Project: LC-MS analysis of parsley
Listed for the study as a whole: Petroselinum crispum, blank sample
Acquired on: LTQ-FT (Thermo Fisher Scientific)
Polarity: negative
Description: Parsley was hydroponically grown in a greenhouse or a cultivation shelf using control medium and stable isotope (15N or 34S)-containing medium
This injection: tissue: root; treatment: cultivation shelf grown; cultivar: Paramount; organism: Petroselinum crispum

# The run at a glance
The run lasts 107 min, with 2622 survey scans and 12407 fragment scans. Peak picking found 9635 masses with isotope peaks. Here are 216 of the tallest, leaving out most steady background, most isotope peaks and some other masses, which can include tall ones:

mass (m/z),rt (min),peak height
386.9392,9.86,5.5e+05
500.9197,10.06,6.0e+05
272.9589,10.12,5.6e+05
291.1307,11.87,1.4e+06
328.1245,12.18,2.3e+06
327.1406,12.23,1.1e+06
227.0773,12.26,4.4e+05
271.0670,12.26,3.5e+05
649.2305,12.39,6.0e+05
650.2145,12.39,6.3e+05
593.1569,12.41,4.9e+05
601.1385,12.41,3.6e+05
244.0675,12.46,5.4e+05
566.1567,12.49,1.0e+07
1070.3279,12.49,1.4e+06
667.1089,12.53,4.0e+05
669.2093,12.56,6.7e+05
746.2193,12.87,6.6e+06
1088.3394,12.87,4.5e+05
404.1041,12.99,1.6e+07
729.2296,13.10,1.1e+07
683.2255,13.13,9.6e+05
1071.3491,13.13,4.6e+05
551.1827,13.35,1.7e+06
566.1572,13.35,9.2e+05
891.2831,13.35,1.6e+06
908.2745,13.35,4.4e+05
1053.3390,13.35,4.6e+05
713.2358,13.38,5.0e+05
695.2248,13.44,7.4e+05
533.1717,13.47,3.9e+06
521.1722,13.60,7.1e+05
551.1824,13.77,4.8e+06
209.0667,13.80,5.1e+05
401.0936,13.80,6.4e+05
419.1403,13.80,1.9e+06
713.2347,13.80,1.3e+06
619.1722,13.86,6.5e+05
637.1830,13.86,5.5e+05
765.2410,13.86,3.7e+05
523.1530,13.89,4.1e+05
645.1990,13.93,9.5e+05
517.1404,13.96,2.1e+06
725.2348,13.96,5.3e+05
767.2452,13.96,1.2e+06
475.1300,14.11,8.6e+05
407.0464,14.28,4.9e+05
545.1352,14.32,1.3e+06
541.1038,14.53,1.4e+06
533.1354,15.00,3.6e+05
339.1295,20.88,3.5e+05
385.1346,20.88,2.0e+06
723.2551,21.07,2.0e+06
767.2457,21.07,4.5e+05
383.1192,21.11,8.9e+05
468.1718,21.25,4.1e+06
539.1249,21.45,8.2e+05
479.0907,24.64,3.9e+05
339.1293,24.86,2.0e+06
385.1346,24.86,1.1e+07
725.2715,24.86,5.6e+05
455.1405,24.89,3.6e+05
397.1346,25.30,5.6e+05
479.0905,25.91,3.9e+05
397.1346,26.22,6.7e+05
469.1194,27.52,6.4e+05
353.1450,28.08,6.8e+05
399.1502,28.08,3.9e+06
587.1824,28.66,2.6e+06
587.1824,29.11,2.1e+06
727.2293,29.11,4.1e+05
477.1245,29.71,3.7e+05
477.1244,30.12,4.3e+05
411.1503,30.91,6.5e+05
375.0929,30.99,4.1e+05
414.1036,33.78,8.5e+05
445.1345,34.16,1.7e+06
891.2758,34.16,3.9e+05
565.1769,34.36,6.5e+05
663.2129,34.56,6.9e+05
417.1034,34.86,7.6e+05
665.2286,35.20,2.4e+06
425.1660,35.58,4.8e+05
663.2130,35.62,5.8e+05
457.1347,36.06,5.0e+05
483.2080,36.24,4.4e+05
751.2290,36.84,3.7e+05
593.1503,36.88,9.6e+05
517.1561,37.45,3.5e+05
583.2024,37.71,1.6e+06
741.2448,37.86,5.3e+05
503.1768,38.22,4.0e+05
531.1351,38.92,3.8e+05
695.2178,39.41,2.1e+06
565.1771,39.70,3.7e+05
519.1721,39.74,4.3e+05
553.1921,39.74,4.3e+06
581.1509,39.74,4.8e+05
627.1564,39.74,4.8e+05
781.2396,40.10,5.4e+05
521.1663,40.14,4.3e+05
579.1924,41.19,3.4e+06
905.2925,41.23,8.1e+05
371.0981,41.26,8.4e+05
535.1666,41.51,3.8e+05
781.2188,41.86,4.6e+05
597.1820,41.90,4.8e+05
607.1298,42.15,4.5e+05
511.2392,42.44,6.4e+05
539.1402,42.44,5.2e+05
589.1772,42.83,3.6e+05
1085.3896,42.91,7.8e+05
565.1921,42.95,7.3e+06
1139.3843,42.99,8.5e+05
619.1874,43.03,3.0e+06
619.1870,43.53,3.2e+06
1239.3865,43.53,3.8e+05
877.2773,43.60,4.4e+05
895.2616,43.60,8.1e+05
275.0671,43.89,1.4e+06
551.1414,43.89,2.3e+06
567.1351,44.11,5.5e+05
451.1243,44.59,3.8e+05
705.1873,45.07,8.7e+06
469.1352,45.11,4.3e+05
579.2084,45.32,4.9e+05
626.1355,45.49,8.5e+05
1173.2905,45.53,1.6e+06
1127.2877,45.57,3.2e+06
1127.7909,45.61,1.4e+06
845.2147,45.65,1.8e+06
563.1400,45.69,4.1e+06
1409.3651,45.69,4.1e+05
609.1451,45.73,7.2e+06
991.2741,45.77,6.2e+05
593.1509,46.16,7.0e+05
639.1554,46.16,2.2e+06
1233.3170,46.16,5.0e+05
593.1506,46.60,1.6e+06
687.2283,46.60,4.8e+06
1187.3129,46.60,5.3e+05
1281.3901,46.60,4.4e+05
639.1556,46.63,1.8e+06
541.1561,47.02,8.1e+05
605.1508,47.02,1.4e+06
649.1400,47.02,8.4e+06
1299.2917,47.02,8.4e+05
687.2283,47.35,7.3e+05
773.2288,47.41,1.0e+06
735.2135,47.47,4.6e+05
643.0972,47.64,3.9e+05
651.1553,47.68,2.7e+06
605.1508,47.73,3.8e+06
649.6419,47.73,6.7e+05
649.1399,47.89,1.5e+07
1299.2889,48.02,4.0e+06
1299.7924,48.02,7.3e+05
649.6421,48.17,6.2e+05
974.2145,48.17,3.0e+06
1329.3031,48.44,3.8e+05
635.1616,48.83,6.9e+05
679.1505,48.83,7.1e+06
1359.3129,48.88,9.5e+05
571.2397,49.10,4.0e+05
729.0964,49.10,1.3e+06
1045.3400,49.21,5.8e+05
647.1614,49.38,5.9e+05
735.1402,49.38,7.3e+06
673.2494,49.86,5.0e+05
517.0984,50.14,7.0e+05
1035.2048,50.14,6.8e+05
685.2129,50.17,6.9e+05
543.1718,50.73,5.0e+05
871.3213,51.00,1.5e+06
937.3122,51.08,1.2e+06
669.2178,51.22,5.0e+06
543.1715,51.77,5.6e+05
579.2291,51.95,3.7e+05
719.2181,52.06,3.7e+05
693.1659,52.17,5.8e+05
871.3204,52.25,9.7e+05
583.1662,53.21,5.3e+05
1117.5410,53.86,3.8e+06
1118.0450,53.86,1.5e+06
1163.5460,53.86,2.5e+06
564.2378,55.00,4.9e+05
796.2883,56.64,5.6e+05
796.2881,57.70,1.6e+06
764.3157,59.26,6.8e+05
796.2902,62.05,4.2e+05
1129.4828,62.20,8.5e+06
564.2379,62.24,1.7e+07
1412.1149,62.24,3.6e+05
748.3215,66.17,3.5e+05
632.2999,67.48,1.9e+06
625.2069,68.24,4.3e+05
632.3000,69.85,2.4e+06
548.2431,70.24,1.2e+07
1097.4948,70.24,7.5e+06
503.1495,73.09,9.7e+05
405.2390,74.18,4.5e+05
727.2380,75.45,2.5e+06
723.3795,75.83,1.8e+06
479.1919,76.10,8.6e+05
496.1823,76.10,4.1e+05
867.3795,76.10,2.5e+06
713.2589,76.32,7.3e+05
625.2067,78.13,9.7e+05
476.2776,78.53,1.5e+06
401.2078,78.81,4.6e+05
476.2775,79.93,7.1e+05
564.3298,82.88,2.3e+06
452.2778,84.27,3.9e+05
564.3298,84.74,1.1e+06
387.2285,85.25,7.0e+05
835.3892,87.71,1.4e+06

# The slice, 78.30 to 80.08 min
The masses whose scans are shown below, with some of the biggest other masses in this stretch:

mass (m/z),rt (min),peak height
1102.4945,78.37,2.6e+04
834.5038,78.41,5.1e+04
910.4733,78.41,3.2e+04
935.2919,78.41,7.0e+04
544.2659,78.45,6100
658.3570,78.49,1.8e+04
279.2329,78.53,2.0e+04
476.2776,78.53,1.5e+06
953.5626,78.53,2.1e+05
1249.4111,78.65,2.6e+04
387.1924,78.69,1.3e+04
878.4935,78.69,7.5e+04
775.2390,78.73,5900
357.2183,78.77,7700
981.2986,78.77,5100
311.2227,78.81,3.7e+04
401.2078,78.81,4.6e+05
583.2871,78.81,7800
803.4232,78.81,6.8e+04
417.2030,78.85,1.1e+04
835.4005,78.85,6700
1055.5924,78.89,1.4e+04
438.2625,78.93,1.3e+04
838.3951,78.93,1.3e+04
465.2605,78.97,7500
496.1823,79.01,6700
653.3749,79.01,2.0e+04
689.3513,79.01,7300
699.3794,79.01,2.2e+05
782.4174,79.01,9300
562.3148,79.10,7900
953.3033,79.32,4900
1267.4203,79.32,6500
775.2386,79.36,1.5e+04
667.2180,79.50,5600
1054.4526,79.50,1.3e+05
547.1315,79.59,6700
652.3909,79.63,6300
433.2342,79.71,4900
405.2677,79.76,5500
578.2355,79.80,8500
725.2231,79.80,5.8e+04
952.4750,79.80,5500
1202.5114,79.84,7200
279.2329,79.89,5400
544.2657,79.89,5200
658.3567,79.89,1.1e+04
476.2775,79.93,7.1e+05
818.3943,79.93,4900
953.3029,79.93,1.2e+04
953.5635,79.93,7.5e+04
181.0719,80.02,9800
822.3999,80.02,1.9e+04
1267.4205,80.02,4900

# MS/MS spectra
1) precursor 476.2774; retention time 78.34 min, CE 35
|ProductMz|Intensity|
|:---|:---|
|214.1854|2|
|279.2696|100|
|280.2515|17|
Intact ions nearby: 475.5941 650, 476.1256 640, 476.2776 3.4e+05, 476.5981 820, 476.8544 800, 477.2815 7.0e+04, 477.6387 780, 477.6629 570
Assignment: Ion C23H43NO7P-, likely [M-H]- of C23H44NO7P; structure open. Likely class: Glycerophospholipids. This scan alone may not settle the call.
Peak assignments: 279.2696 C19H35O-

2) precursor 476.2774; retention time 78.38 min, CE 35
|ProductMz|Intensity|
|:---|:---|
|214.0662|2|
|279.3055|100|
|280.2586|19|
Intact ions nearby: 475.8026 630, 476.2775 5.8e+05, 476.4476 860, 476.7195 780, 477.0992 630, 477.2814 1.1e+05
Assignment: Likely the lipid LPE 18:2 (C23H44NO7P, [M-H]-). This scan alone may not settle the call.
Peak assignments: 279.3055 C20H39-

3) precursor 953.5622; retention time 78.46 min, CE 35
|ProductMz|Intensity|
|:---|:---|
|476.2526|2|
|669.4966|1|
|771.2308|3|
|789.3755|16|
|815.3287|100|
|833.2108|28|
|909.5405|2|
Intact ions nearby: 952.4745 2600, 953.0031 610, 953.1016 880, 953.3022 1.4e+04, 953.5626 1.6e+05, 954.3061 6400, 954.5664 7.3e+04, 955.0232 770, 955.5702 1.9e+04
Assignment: Ion formula C46H87N2O14P2-; adduct and structure open. This ion alone may not settle the call. Some main peaks are unassigned, so the spectrum may be mixed.

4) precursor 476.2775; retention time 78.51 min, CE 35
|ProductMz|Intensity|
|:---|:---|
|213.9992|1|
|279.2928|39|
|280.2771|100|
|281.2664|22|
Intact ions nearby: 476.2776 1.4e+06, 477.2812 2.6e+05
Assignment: Tentatively the lipid LPE 18:2 (C23H44NO7P, [M-H]-). This scan alone may not settle the call.

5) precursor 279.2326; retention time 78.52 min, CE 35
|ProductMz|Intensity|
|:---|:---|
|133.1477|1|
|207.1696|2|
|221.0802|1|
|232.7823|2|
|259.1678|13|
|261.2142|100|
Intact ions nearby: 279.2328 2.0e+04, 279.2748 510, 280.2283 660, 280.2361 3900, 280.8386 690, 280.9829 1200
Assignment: Best ion formula, uncertain: C18H31O2-. Some main peaks are unassigned, so the spectrum may be mixed.

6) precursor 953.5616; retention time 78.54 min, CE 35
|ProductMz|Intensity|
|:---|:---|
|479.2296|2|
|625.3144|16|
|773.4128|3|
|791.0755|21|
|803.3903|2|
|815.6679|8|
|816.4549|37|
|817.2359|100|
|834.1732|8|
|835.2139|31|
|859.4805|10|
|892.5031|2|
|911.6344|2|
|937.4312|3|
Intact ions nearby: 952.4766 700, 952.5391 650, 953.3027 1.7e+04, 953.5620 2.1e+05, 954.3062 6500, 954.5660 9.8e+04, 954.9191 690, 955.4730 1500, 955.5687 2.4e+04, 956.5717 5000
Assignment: Ion formula C46H87N2O14P2-; adduct and structure open. This ion alone may not settle the call. Some main peaks are unassigned, so the spectrum may be mixed.

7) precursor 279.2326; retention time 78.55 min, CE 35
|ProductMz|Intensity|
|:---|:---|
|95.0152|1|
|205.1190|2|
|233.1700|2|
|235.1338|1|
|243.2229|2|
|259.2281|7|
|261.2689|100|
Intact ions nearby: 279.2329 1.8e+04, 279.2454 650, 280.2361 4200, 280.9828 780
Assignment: Best ion formula, uncertain: C18H31O2-. Some main peaks are unassigned, so the spectrum may be mixed.

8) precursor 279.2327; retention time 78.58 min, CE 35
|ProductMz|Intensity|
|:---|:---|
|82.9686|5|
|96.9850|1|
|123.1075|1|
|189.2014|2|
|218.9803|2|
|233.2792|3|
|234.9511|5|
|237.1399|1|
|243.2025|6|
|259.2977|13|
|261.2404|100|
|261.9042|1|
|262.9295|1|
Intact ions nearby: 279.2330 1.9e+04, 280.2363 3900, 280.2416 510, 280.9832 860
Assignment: Best ion formula, uncertain: C18H31O2-. Some main peaks are unassigned, so the spectrum may be mixed.

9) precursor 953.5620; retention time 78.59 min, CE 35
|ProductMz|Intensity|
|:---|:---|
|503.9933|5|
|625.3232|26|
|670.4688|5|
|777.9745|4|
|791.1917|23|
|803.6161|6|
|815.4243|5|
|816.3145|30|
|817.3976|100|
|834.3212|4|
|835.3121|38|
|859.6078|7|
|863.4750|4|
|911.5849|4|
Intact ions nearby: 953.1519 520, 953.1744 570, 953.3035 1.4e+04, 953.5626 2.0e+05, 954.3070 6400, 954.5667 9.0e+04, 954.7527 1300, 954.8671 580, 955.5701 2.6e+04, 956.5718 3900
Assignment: Ion formula C46H87N2O14P2-; adduct and structure open. This ion alone may not settle the call. Some main peaks are unassigned, so the spectrum may be mixed.

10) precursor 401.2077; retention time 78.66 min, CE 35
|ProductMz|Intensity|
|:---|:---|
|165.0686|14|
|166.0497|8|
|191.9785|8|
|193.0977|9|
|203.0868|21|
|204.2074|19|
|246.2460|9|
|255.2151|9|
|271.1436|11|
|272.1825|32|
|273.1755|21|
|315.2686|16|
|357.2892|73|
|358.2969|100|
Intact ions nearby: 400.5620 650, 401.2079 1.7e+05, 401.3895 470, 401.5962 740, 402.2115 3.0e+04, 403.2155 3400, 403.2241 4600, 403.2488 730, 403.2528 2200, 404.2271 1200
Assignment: Best ion formula, uncertain: C22H29N2O5-. Some main peaks are unassigned, so the spectrum may be mixed.

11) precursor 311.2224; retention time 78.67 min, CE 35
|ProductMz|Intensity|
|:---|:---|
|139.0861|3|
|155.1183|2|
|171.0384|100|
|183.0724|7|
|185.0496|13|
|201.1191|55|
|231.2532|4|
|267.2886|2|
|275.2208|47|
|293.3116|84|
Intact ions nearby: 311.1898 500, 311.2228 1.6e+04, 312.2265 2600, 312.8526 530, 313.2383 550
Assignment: Best ion formula, uncertain: C18H31O4-. Some main peaks are unassigned, so the spectrum may be mixed.

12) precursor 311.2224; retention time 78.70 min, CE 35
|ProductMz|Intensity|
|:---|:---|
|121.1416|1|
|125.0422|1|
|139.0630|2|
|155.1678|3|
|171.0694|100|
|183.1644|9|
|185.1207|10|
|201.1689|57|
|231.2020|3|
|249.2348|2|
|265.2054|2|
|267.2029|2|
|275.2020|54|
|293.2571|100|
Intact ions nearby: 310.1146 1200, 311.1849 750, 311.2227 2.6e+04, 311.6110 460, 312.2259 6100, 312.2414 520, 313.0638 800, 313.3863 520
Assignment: Best ion formula, uncertain: C18H31O4-. This scan alone may not settle the call. Some main peaks are unassigned, so the spectrum may be mixed.

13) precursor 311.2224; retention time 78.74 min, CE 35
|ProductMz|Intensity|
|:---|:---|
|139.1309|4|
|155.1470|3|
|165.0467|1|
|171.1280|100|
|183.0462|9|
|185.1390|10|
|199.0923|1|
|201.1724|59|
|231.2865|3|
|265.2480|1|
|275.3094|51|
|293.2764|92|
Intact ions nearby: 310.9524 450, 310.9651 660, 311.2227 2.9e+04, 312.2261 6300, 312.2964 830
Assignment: Best ion formula, uncertain: C18H31O4-. Some main peaks are unassigned, so the spectrum may be mixed.

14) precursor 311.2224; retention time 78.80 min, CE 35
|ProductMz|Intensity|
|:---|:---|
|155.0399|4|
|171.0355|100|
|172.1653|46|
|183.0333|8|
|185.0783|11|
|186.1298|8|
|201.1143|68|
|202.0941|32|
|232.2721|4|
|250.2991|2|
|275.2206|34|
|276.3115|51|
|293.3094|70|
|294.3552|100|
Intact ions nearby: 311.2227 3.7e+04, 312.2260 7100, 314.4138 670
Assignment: Best ion formula, uncertain: C18H31O4-. Some main peaks are unassigned, so the spectrum may be mixed.

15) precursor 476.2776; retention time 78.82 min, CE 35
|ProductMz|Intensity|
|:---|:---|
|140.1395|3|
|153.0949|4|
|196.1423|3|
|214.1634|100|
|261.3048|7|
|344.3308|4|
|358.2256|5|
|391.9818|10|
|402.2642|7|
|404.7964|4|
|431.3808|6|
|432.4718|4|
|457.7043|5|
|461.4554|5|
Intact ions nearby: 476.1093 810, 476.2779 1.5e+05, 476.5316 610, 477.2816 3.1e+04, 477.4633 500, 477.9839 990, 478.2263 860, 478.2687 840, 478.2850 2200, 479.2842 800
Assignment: Best ion formula, uncertain: C23H43NO7P-. This scan alone may not settle the call. Some main peaks are unassigned, so the spectrum may be mixed.

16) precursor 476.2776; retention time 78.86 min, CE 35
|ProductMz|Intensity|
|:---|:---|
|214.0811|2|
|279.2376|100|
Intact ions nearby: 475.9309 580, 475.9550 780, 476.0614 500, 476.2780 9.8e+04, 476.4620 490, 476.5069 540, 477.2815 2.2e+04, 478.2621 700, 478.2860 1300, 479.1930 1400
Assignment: Best ion formula, uncertain: C23H43NO7P-. This scan alone may not settle the call.

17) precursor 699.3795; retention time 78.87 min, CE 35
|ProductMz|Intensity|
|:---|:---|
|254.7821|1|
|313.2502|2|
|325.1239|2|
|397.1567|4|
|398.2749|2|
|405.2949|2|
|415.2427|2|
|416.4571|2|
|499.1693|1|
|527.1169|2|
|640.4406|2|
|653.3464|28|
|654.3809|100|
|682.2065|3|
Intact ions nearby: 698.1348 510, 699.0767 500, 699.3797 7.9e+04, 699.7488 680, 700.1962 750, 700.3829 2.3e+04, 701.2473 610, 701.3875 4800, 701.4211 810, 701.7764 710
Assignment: Ranked ion formulas (unconfirmed): C43H50F3N2O3-, score 0.84.

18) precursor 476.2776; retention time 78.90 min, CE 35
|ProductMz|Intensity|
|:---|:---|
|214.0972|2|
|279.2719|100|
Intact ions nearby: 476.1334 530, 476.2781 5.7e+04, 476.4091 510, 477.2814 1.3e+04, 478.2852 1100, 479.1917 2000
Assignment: Best ion formula, uncertain: C23H43NO7P-. This scan alone may not settle the call.

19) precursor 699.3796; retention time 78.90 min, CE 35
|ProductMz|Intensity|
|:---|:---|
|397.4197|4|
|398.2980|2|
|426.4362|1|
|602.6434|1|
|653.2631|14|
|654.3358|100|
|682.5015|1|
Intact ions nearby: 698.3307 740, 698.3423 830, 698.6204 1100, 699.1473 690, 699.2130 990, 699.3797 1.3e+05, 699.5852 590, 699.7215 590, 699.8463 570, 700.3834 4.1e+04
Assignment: Ranked ion formulas (unconfirmed): C45H51N2O5-, score 0.21.

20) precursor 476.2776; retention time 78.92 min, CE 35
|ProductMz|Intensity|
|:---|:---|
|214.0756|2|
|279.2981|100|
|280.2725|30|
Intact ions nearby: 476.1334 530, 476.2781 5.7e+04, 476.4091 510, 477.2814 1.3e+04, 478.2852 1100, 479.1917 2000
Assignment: Best ion formula, uncertain: C23H43NO7P-. This scan alone may not settle the call.

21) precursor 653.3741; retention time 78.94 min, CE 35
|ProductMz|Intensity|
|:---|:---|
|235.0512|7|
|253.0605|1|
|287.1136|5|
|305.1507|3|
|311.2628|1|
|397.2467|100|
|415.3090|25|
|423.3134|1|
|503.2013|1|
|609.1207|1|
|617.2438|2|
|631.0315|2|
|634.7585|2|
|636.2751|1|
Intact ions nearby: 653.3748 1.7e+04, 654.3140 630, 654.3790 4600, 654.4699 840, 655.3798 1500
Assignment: Ranked ion formulas (unconfirmed): C25H58N4O13P-, score 0.57. If C25H58N4O13P-: peaks explained: 415.3090 C22H44N2O3P-, 397.2467 C17H38N2O6P-.

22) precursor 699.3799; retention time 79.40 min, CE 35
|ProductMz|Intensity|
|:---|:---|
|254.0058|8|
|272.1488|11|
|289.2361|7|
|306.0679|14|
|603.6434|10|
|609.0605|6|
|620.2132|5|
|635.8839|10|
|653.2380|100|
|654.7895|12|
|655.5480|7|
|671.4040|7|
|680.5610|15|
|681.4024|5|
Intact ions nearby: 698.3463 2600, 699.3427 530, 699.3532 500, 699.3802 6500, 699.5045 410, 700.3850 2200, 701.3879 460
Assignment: Best ion formula, uncertain: C32H59O16-. This ion alone may not settle the call. Some main peaks are unassigned, so the spectrum may be mixed.

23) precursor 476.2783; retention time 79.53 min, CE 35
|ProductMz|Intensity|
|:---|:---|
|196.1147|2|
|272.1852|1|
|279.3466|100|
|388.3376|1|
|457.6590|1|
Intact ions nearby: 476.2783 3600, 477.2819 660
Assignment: Ion formula C23H43NO7P-; adduct and structure open. This scan alone may not settle the call. Some main peaks are unassigned, so the spectrum may be mixed.

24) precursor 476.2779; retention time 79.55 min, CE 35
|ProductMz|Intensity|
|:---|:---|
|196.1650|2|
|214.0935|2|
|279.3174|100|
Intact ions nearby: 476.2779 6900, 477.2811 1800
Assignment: Ion formula C23H43NO7P-; adduct and structure open. This scan alone may not settle the call. Some main peaks are unassigned, so the spectrum may be mixed.

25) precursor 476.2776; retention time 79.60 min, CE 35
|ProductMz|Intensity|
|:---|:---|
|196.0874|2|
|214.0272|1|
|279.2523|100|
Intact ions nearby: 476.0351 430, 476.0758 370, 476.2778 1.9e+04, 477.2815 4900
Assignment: Ion formula C23H43NO7P-; adduct and structure open. This scan alone may not settle the call.

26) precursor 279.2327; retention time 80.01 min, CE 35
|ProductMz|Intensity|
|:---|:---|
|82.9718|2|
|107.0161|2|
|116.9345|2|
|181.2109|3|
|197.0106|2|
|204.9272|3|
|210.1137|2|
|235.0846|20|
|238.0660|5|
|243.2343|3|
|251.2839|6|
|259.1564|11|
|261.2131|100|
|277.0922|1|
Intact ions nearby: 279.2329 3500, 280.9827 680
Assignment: Best ion formula, uncertain: C18H31O2-. Some main peaks are unassigned, so the spectrum may be mixed.

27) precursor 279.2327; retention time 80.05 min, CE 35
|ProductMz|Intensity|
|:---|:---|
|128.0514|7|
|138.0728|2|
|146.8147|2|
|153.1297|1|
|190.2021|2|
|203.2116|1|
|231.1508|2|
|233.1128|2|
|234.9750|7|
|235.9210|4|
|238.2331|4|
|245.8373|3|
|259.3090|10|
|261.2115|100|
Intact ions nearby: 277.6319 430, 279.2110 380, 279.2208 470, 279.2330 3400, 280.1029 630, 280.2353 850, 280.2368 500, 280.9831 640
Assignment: Best ion formula, uncertain: C18H31O2-. Some main peaks are unassigned, so the spectrum may be mixed.

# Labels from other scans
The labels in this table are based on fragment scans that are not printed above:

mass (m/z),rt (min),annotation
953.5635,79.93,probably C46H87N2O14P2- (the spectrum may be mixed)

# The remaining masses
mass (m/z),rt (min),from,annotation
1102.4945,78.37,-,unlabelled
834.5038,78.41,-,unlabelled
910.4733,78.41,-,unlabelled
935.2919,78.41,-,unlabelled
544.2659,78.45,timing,probably [M-H+HCOONa]- of the molecule that gives 476.2776 (likely LPE 18:2)
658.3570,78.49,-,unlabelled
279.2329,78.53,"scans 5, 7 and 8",tentatively C18H31O2- (the spectrum may be mixed)
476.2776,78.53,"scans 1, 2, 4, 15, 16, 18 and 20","likely LPE 18:2, C23H44NO7P [M-H]-"
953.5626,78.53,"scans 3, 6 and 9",probably C46H87N2O14P2- (the spectrum may be mixed)
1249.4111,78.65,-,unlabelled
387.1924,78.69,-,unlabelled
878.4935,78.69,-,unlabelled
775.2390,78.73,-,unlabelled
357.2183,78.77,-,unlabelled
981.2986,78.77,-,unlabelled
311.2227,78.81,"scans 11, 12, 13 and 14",tentatively C18H31O4- (the spectrum may be mixed)
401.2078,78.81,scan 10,tentatively C22H29N2O5- (the spectrum may be mixed)
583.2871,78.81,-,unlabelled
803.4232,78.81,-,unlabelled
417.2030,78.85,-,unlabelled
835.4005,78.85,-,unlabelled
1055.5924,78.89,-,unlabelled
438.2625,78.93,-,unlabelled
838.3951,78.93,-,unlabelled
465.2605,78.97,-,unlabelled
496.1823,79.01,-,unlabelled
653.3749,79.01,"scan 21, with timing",probably [M-H]- of the molecule that gives 699.3794 (tentatively C31H58O14)
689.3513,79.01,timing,probably [M+Cl]- of the molecule that gives 699.3794 (tentatively C31H58O14)
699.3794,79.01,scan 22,"tentatively C32H59O16- (the spectrum may be mixed), which with 653.3749 and 689.3513 fits [M+HCOO]- of C31H58O14"
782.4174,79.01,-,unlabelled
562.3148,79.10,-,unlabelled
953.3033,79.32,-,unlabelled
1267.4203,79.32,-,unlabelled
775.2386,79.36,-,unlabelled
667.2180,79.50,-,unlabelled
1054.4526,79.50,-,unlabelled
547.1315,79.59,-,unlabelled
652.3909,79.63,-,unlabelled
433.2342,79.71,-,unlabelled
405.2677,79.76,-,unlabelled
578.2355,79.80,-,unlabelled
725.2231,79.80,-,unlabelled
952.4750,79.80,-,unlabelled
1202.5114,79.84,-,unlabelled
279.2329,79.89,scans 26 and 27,tentatively C18H31O2- (the spectrum may be mixed)
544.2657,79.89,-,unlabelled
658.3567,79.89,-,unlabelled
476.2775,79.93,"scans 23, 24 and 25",probably C23H43NO7P- (the spectrum may be mixed)
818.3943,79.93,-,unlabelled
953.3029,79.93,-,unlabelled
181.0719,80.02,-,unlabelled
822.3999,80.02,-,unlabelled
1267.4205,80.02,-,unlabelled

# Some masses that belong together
- At 78.53 min, 2 masses probably come from one molecule, likely LPE 18:2 (C23H44NO7P): 476.2776 [M-H]- and 544.2659 [M-H+HCOONa]-.
- At 79.01 min, 3 masses probably come from one molecule, C31H58O14: 699.3794 [M+HCOO]-, 653.3749 [M-H]- and 689.3513 [M+Cl]-.